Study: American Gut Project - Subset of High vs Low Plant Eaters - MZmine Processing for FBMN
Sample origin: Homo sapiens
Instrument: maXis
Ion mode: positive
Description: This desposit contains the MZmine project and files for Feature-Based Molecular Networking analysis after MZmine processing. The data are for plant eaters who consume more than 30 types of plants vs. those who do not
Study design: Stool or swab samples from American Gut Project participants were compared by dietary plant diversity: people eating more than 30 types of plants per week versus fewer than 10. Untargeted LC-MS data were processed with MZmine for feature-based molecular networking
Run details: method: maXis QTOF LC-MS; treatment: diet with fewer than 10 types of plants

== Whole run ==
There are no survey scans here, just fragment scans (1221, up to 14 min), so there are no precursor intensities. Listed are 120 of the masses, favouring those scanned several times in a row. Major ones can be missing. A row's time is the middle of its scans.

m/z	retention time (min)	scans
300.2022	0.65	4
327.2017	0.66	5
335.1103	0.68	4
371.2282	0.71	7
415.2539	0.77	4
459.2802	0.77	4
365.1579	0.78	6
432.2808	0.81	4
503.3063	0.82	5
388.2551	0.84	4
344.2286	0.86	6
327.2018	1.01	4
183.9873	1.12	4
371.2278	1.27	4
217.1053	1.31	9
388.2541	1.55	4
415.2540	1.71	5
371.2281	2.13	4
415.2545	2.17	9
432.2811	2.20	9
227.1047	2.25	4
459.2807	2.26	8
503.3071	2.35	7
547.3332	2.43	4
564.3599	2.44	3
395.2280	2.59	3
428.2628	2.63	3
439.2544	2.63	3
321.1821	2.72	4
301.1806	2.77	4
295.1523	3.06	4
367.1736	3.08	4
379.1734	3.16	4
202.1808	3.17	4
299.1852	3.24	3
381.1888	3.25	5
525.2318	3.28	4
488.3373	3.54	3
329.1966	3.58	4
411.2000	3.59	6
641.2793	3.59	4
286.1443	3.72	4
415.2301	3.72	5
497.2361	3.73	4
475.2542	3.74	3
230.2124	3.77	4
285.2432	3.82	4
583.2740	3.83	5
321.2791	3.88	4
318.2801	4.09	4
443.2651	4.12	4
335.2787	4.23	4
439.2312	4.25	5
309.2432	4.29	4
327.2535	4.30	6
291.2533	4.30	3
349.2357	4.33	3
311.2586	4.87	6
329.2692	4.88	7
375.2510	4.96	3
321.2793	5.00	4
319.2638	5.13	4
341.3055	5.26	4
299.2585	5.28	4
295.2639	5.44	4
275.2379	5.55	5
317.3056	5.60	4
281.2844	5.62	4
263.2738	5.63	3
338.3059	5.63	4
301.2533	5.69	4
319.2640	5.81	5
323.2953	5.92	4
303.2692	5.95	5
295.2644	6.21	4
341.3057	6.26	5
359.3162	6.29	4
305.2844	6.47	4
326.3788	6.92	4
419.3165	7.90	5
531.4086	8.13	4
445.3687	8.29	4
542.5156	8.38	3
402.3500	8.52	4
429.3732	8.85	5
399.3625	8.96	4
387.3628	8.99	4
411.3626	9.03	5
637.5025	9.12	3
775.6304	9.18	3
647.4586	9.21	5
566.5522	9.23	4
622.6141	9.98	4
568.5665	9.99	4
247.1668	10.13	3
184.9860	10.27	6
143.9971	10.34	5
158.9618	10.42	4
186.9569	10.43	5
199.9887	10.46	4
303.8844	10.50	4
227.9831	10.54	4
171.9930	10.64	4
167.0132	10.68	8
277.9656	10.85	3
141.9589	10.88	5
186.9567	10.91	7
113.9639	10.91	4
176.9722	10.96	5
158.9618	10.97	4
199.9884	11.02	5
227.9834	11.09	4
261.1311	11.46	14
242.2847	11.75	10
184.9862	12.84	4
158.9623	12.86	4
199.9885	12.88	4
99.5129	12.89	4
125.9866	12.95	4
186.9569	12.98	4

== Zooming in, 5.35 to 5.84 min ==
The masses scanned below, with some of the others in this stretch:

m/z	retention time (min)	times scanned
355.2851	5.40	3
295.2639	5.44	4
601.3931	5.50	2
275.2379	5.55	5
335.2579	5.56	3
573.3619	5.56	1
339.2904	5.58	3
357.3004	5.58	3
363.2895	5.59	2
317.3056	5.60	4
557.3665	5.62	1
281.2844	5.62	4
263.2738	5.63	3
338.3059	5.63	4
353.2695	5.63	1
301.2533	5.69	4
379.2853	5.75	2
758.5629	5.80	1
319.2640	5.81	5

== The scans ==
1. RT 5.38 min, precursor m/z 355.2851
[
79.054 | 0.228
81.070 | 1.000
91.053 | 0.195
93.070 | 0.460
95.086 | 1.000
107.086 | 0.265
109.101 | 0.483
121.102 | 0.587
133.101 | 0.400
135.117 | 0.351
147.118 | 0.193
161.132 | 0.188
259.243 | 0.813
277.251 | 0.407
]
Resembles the [M+H]+ spectrum of Avocadene 2-acetate (C=CCCCCCCCCCCCC(O)CC(CO)OC(C)=O, m/z 329.2686); the precursor differs by +C2H2. 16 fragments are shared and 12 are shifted. Formula C21H38O4, [M+H]+. Probably C2H2 more (two carbons and a double bond); the site is not known. Treat the relationship as a lead only.
Annotated peaks: 79.054 = C6H7+; 81.070 = C6H9+; 93.070 = C7H9+; 95.086 = C7H11+; 107.086 = C8H11+; 109.101 = C8H13+; 121.102 = C9H13+; 133.101 = C10H13+; 135.117 = C10H15+; 259.243 = C19H31+

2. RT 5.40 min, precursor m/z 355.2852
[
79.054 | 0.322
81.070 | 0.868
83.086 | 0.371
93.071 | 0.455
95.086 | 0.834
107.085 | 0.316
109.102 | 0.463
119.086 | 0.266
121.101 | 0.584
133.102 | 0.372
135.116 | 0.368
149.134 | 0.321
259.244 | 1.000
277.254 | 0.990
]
Ion C21H39O4+, likely [M+H]+ of C21H38O4; structure open.
Annotated peaks: 79.054 = C6H7+; 81.070 = C6H9+; 83.086 = C6H11+; 93.071 = C7H9+; 95.086 = C7H11+; 107.085 = C8H11+; 109.102 = C8H13+; 119.086 = C9H11+; 121.101 = C9H13+; 133.102 = C10H13+; 135.116 = C10H15+; 277.254 = C19H33O+

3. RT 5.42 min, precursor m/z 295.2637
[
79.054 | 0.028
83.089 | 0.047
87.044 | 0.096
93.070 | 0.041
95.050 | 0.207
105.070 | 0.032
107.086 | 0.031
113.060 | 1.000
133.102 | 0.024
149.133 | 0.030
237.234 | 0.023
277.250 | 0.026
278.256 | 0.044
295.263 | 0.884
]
Composition C19H35O2+; not identified further.
Annotated peaks: 87.044 = C4H7O2+; 93.070 = C7H9+; 95.050 = C6H7O+; 113.060 = C6H9O2+; 295.263 = precursor

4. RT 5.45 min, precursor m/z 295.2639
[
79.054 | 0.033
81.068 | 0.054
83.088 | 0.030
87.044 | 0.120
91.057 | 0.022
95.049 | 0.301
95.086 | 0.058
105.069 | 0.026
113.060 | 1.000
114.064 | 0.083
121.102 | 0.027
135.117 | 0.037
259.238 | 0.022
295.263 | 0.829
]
Composition C19H35O2+; not identified further.
Annotated peaks: 87.044 = C4H7O2+; 95.049 = C6H7O+; 95.086 = C7H11+; 113.060 = C6H9O2+; 295.263 = precursor

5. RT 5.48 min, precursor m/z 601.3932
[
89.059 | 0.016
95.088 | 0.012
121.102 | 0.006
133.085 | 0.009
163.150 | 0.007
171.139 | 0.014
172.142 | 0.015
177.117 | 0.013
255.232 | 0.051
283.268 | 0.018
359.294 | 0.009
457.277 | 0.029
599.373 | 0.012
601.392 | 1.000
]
Ion C30H58NaO10+, likely [M+Na]+ of C30H58O10; structure open.
Chance of each structure for C30H58O10 [M+Na]+: CCCCCCCC(=O)OCCOCCOCCOCCOCCOCCOCCOC(=O)CCCCCCC: 0.32; CCCCC(CC)C(=O)OCCOCCOCCOCCOCCOCCOCCOC(=O)C(CC)CCCC: 0.14; CCCCCCCC(=O)OCCOCCOCCOCCOCCOCCOCCOC(=O)C(CC)CCCC: 0.13; other: 0.41
Annotated peaks: 89.059 = C4H9O2+; 121.102 = C9H13+; 171.139 = C10H19O2+; 255.232 = C16H31O2+; 359.294 = C22H40NaO2+; 457.277 = C22H42NaO8+; 601.392 = precursor

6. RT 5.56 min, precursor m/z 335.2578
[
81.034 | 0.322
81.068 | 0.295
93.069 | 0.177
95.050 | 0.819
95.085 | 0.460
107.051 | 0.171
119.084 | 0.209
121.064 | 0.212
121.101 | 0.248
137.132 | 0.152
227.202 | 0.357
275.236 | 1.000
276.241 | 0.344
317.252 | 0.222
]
Ion formula probably C21H35O3+.

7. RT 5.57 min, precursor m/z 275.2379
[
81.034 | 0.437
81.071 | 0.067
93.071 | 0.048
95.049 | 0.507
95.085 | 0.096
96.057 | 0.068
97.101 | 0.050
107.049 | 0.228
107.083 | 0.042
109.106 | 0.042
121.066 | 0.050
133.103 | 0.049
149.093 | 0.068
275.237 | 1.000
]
Composition C19H31O+; not identified further.
Annotated peaks: 81.034 = C5H5O+; 81.071 = C6H9+; 93.071 = C7H9+; 95.049 = C6H7O+; 95.085 = C7H11+; 97.101 = C7H13+; 107.049 = C7H7O+; 121.066 = C8H9O+; 275.237 = precursor

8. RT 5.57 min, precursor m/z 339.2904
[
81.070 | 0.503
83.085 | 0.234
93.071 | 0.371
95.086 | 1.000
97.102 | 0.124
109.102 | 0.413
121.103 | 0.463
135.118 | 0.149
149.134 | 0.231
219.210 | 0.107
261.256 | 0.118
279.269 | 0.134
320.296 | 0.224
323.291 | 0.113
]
Composition C21H39O3+; not identified further. Class: Fatty Acyls.
Annotated peaks: 81.070 = C6H9+; 83.085 = C6H11+; 93.071 = C7H9+; 95.086 = C7H11+; 109.102 = C8H13+; 135.118 = C10H15+; 279.269 = C19H35O+

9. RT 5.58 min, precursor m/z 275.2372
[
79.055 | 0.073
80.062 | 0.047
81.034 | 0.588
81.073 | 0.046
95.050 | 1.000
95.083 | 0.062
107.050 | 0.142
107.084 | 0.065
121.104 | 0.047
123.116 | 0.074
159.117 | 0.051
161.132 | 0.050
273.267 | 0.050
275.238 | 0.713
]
Ion formula probably C19H31O+. The call may need more than this one scan.
Annotated peaks: 79.055 = C6H7+; 81.034 = C5H5O+; 95.050 = C6H7O+; 107.050 = C7H7O+; 159.117 = C12H15+; 161.132 = C12H17+; 275.238 = precursor

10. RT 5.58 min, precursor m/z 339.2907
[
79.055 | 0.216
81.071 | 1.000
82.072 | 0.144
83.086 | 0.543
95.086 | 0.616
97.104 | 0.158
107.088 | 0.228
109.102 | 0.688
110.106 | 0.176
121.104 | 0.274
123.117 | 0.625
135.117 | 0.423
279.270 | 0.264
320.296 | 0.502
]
Composition C21H39O3+; not identified further. Class: Fatty Acyls.
Annotated peaks: 81.071 = C6H9+; 83.086 = C6H11+; 95.086 = C7H11+; 109.102 = C8H13+; 123.117 = C9H15+; 135.117 = C10H15+; 279.270 = C19H35O+

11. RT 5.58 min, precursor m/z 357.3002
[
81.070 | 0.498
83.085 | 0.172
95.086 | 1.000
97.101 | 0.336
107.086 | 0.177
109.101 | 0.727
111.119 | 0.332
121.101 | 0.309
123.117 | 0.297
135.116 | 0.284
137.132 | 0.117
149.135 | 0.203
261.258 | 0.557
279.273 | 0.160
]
Ion C21H41O4+, likely [M+H]+ of C21H40O4; structure open.
Annotated peaks: 81.070 = C6H9+; 83.085 = C6H11+; 95.086 = C7H11+; 97.101 = C7H13+; 107.086 = C8H11+; 109.101 = C8H13+; 121.101 = C9H13+; 123.117 = C9H15+; 135.116 = C10H15+; 137.132 = C10H17+; 261.258 = C19H33+

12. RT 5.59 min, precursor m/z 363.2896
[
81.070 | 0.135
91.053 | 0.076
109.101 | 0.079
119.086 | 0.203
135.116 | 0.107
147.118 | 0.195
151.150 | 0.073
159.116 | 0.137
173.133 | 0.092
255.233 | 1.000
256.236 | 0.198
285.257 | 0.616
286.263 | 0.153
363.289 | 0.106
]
Composition C23H39O3+; not identified further.
Chance of each structure for C23H38O3 [M+H]+: C=CC1(C)C(O)CCC2C3(C)CCC(OC(C)=O)C(C)(C)C3CCC21C: 0.05; C=C1CCC2C(OC(C)=O)C(C3(C)CCC(C)CC3CCO)CCC12C: 0.04; CC(=O)OC1CC2C3CCC4CCCCC4(C)C3CCC2(C)C1C(C)O: 0.03; other: 0.88
Annotated peaks: 81.070 = C6H9+; 109.101 = C8H13+; 119.086 = C9H11+; 147.118 = C11H15+; 173.133 = C13H17+; 255.233 = C16H31O2+; 363.289 = precursor

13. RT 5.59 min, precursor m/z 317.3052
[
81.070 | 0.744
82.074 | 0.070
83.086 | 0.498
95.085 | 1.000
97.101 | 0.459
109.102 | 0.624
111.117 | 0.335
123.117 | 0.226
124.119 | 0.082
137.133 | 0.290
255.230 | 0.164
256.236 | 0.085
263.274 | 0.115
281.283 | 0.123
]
Ion C19H41O3+, likely [M+H]+ of C19H40O3; structure open.
Annotated peaks: 81.070 = C6H9+; 83.086 = C6H11+; 95.085 = C7H11+; 97.101 = C7H13+; 109.102 = C8H13+; 111.117 = C8H15+; 123.117 = C9H15+; 137.133 = C10H17+; 263.274 = C19H35+

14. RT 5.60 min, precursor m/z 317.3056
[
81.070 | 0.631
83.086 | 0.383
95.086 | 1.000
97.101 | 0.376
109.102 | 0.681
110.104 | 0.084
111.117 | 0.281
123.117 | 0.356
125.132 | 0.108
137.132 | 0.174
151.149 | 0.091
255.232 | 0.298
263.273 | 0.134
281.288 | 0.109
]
Ion C19H41O3+, likely [M+H]+ of C19H40O3; structure open. Class: Fatty Acyls.
Annotated peaks: 81.070 = C6H9+; 83.086 = C6H11+; 95.086 = C7H11+; 97.101 = C7H13+; 109.102 = C8H13+; 111.117 = C8H15+; 123.117 = C9H15+; 125.132 = C9H17+; 137.132 = C10H17+; 151.149 = C11H19+; 255.232 = C16H31O2+

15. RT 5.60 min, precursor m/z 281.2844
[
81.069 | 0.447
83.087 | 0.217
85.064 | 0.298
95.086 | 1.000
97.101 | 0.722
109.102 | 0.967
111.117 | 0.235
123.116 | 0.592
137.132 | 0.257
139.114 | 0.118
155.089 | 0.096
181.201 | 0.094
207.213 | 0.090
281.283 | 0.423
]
Elutes with scan 13, and together they fit one molecule, C19H40O3, as [M+H]+ there and [M+H-2H2O]+ here. The ion is then C19H37O+.
Annotated peaks: 81.069 = C6H9+; 95.086 = C7H11+; 97.101 = C7H13+; 109.102 = C8H13+; 111.117 = C8H15+; 123.116 = C9H15+; 281.283 = precursor

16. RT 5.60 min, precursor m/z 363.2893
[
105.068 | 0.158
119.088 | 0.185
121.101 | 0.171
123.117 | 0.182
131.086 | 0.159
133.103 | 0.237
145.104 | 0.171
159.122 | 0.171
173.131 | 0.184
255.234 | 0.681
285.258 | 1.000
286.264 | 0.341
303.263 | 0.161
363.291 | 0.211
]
Composition C23H39O3+; not identified further. This scan alone may not settle the call.

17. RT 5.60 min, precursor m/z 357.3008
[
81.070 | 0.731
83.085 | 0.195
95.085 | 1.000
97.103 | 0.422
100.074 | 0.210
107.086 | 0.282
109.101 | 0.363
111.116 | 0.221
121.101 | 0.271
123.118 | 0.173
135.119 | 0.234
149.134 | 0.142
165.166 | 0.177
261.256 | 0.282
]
Ion C21H41O4+, likely [M+H]+ of C21H40O4; structure open. This scan alone may not settle the call.
Annotated peaks: 81.070 = C6H9+; 83.085 = C6H11+; 95.085 = C7H11+; 107.086 = C8H11+; 109.101 = C8H13+; 121.101 = C9H13+

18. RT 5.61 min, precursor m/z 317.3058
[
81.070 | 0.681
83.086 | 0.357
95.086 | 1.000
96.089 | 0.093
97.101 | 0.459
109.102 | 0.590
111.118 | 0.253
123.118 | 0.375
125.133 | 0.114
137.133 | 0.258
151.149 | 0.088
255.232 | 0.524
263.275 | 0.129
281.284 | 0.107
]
Ion C19H41O3+, likely [M+H]+ of C19H40O3; structure open. Class: Fatty Acyls.
Annotated peaks: 81.070 = C6H9+; 83.086 = C6H11+; 95.086 = C7H11+; 97.101 = C7H13+; 109.102 = C8H13+; 111.118 = C8H15+; 123.118 = C9H15+; 125.133 = C9H17+; 137.133 = C10H17+; 151.149 = C11H19+; 255.232 = C16H31O2+; 281.284 = C19H37O+

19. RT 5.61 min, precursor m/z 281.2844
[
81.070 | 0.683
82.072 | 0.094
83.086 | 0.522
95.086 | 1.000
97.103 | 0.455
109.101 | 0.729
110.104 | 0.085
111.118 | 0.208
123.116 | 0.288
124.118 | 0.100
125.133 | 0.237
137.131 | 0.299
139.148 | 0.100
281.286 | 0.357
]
Elutes with scan 13, and together they fit one molecule, C19H40O3, as [M+H]+ there and [M+H-2H2O]+ here. The ion is then C19H37O+.
Annotated peaks: 81.070 = C6H9+; 83.086 = C6H11+; 95.086 = C7H11+; 109.101 = C8H13+; 111.118 = C8H15+; 123.116 = C9H15+; 125.133 = C9H17+; 139.148 = C10H19+

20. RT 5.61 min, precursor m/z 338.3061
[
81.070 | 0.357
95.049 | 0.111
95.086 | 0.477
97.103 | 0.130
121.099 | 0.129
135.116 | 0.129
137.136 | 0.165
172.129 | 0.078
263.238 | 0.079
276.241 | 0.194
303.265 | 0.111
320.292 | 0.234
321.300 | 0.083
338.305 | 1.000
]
Composition C21H40NO2+; not identified further.

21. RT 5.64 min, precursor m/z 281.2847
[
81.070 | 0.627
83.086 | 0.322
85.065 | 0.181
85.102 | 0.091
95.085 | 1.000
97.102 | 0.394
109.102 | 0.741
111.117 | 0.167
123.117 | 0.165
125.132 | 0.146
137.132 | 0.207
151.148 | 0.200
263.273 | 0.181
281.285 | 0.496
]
Comes out with scan 13, and the two masses fit one molecule, C19H40O3, as [M+H]+ there and [M+H-2H2O]+ here. That would make the ion C19H37O+.
Annotated peaks: 81.070 = C6H9+; 83.086 = C6H11+; 85.065 = C5H9O+; 85.102 = C6H13+; 95.085 = C7H11+; 97.102 = C7H13+; 109.102 = C8H13+; 111.117 = C8H15+; 123.117 = C9H15+; 137.132 = C10H17+; 151.148 = C11H19+; 263.273 = C19H35+; 281.285 = precursor

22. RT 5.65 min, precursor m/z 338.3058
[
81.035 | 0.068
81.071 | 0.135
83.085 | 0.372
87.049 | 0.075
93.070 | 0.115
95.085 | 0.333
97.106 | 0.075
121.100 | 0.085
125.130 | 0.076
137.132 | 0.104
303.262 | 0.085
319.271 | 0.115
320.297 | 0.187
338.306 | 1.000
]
Composition C21H40NO2+; not identified further.

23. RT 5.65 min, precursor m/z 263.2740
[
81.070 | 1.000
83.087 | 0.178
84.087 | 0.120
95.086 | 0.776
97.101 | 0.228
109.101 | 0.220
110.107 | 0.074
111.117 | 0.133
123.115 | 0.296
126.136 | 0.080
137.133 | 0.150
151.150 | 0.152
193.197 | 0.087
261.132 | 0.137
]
Composition C19H35+; not identified further. This ion alone may not settle the call.
Annotated peaks: 81.070 = C6H9+; 95.086 = C7H11+; 97.101 = C7H13+; 109.101 = C8H13+; 111.117 = C8H15+; 137.133 = C10H17+

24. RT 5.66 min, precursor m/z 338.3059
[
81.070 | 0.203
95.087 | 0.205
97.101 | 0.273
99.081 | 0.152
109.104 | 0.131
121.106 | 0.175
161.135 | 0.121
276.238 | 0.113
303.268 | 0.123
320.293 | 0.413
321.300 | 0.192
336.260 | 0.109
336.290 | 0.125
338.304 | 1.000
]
Composition C21H40NO2+; not identified further.

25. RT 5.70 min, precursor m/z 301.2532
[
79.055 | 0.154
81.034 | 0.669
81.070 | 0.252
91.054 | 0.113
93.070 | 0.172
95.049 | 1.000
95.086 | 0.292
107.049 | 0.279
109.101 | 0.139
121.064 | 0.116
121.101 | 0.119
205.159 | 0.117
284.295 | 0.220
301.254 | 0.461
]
Composition C21H33O+; not identified further.
Annotated peaks: 79.055 = C6H7+; 81.034 = C5H5O+; 81.070 = C6H9+; 91.054 = C7H7+; 93.070 = C7H9+; 95.049 = C6H7O+; 95.086 = C7H11+; 107.049 = C7H7O+; 109.101 = C8H13+; 121.064 = C8H9O+; 121.101 = C9H13+; 205.159 = C14H21O+; 301.254 = precursor

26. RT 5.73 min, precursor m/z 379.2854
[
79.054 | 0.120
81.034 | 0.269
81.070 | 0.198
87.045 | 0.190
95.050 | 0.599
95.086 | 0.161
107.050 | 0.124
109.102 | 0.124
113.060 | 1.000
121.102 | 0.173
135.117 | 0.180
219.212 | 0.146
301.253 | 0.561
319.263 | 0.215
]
Tentatively Persenone A, CCCCCC=CCC=CCCCCCC=CC(=O)CC(O)COC(C)=O or a related isomer (C23H38O4, [M+H]+).
Annotated peaks: 79.054 = C6H7+; 81.034 = C5H5O+; 81.070 = C6H9+; 87.045 = C4H7O2+; 95.050 = C6H7O+; 95.086 = C7H11+; 107.050 = C7H7O+; 109.102 = C8H13+; 113.060 = C6H9O2+; 121.102 = C9H13+; 135.117 = C10H15+; 219.212 = C16H27+; 301.253 = C21H33O+; 319.263 = C21H35O2+

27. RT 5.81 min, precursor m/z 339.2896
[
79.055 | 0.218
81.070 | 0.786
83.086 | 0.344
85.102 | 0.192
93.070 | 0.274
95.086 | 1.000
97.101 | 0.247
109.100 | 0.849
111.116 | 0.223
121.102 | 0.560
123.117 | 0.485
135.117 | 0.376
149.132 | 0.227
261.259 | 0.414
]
This mass peaks at the same time as that of scan 11, and together they fit one molecule, C21H40O4, as [M+H]+ there and [M+H-H2O]+ here. So this ion is probably C21H39O3+.
Annotated peaks: 79.055 = C6H7+; 81.070 = C6H9+; 83.086 = C6H11+; 85.102 = C6H13+; 93.070 = C7H9+; 95.086 = C7H11+; 97.101 = C7H13+; 109.100 = C8H13+; 121.102 = C9H13+; 123.117 = C9H15+; 135.117 = C10H15+; 149.132 = C11H17+; 261.259 = C19H33+

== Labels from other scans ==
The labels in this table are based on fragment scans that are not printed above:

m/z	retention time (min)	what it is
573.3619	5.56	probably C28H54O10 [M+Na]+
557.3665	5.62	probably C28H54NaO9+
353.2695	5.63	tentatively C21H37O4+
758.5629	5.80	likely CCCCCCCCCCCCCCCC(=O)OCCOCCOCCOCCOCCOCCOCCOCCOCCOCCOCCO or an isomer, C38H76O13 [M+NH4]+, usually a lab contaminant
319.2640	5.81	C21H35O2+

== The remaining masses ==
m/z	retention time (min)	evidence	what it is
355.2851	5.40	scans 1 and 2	probably C21H38O4 [M+H]+
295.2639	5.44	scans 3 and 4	C19H35O2+
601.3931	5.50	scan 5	probably C30H58O10 [M+Na]+
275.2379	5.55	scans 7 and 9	C19H31O+
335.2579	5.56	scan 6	tentatively C21H35O3+
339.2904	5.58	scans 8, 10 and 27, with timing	probably [M+H-H2O]+ of the molecule that gives 357.3004 (C21H40O4)
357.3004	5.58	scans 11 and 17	probably C21H40O4 [M+H]+
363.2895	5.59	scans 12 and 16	C23H39O3+
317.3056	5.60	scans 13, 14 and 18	probably C19H40O3 [M+H]+
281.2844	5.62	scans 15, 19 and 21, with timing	probably [M+H-2H2O]+ of the molecule that gives 317.3056 (C19H40O3)
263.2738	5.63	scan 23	probably C19H35+
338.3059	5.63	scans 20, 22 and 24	probably C21H40NO2+
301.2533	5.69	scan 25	C21H33O+
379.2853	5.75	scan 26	tentatively Persenone A or an isomer, C23H38O4 [M+H]+

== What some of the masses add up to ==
- At 5.58 min, 2 masses probably come from one molecule, C21H40O4: 357.3004 [M+H]+ and 339.2904 [M+H-H2O]+.
- At 5.60 min, 2 masses probably come from one molecule, C19H40O3: 317.3056 [M+H]+ and 281.2844 [M+H-2H2O]+.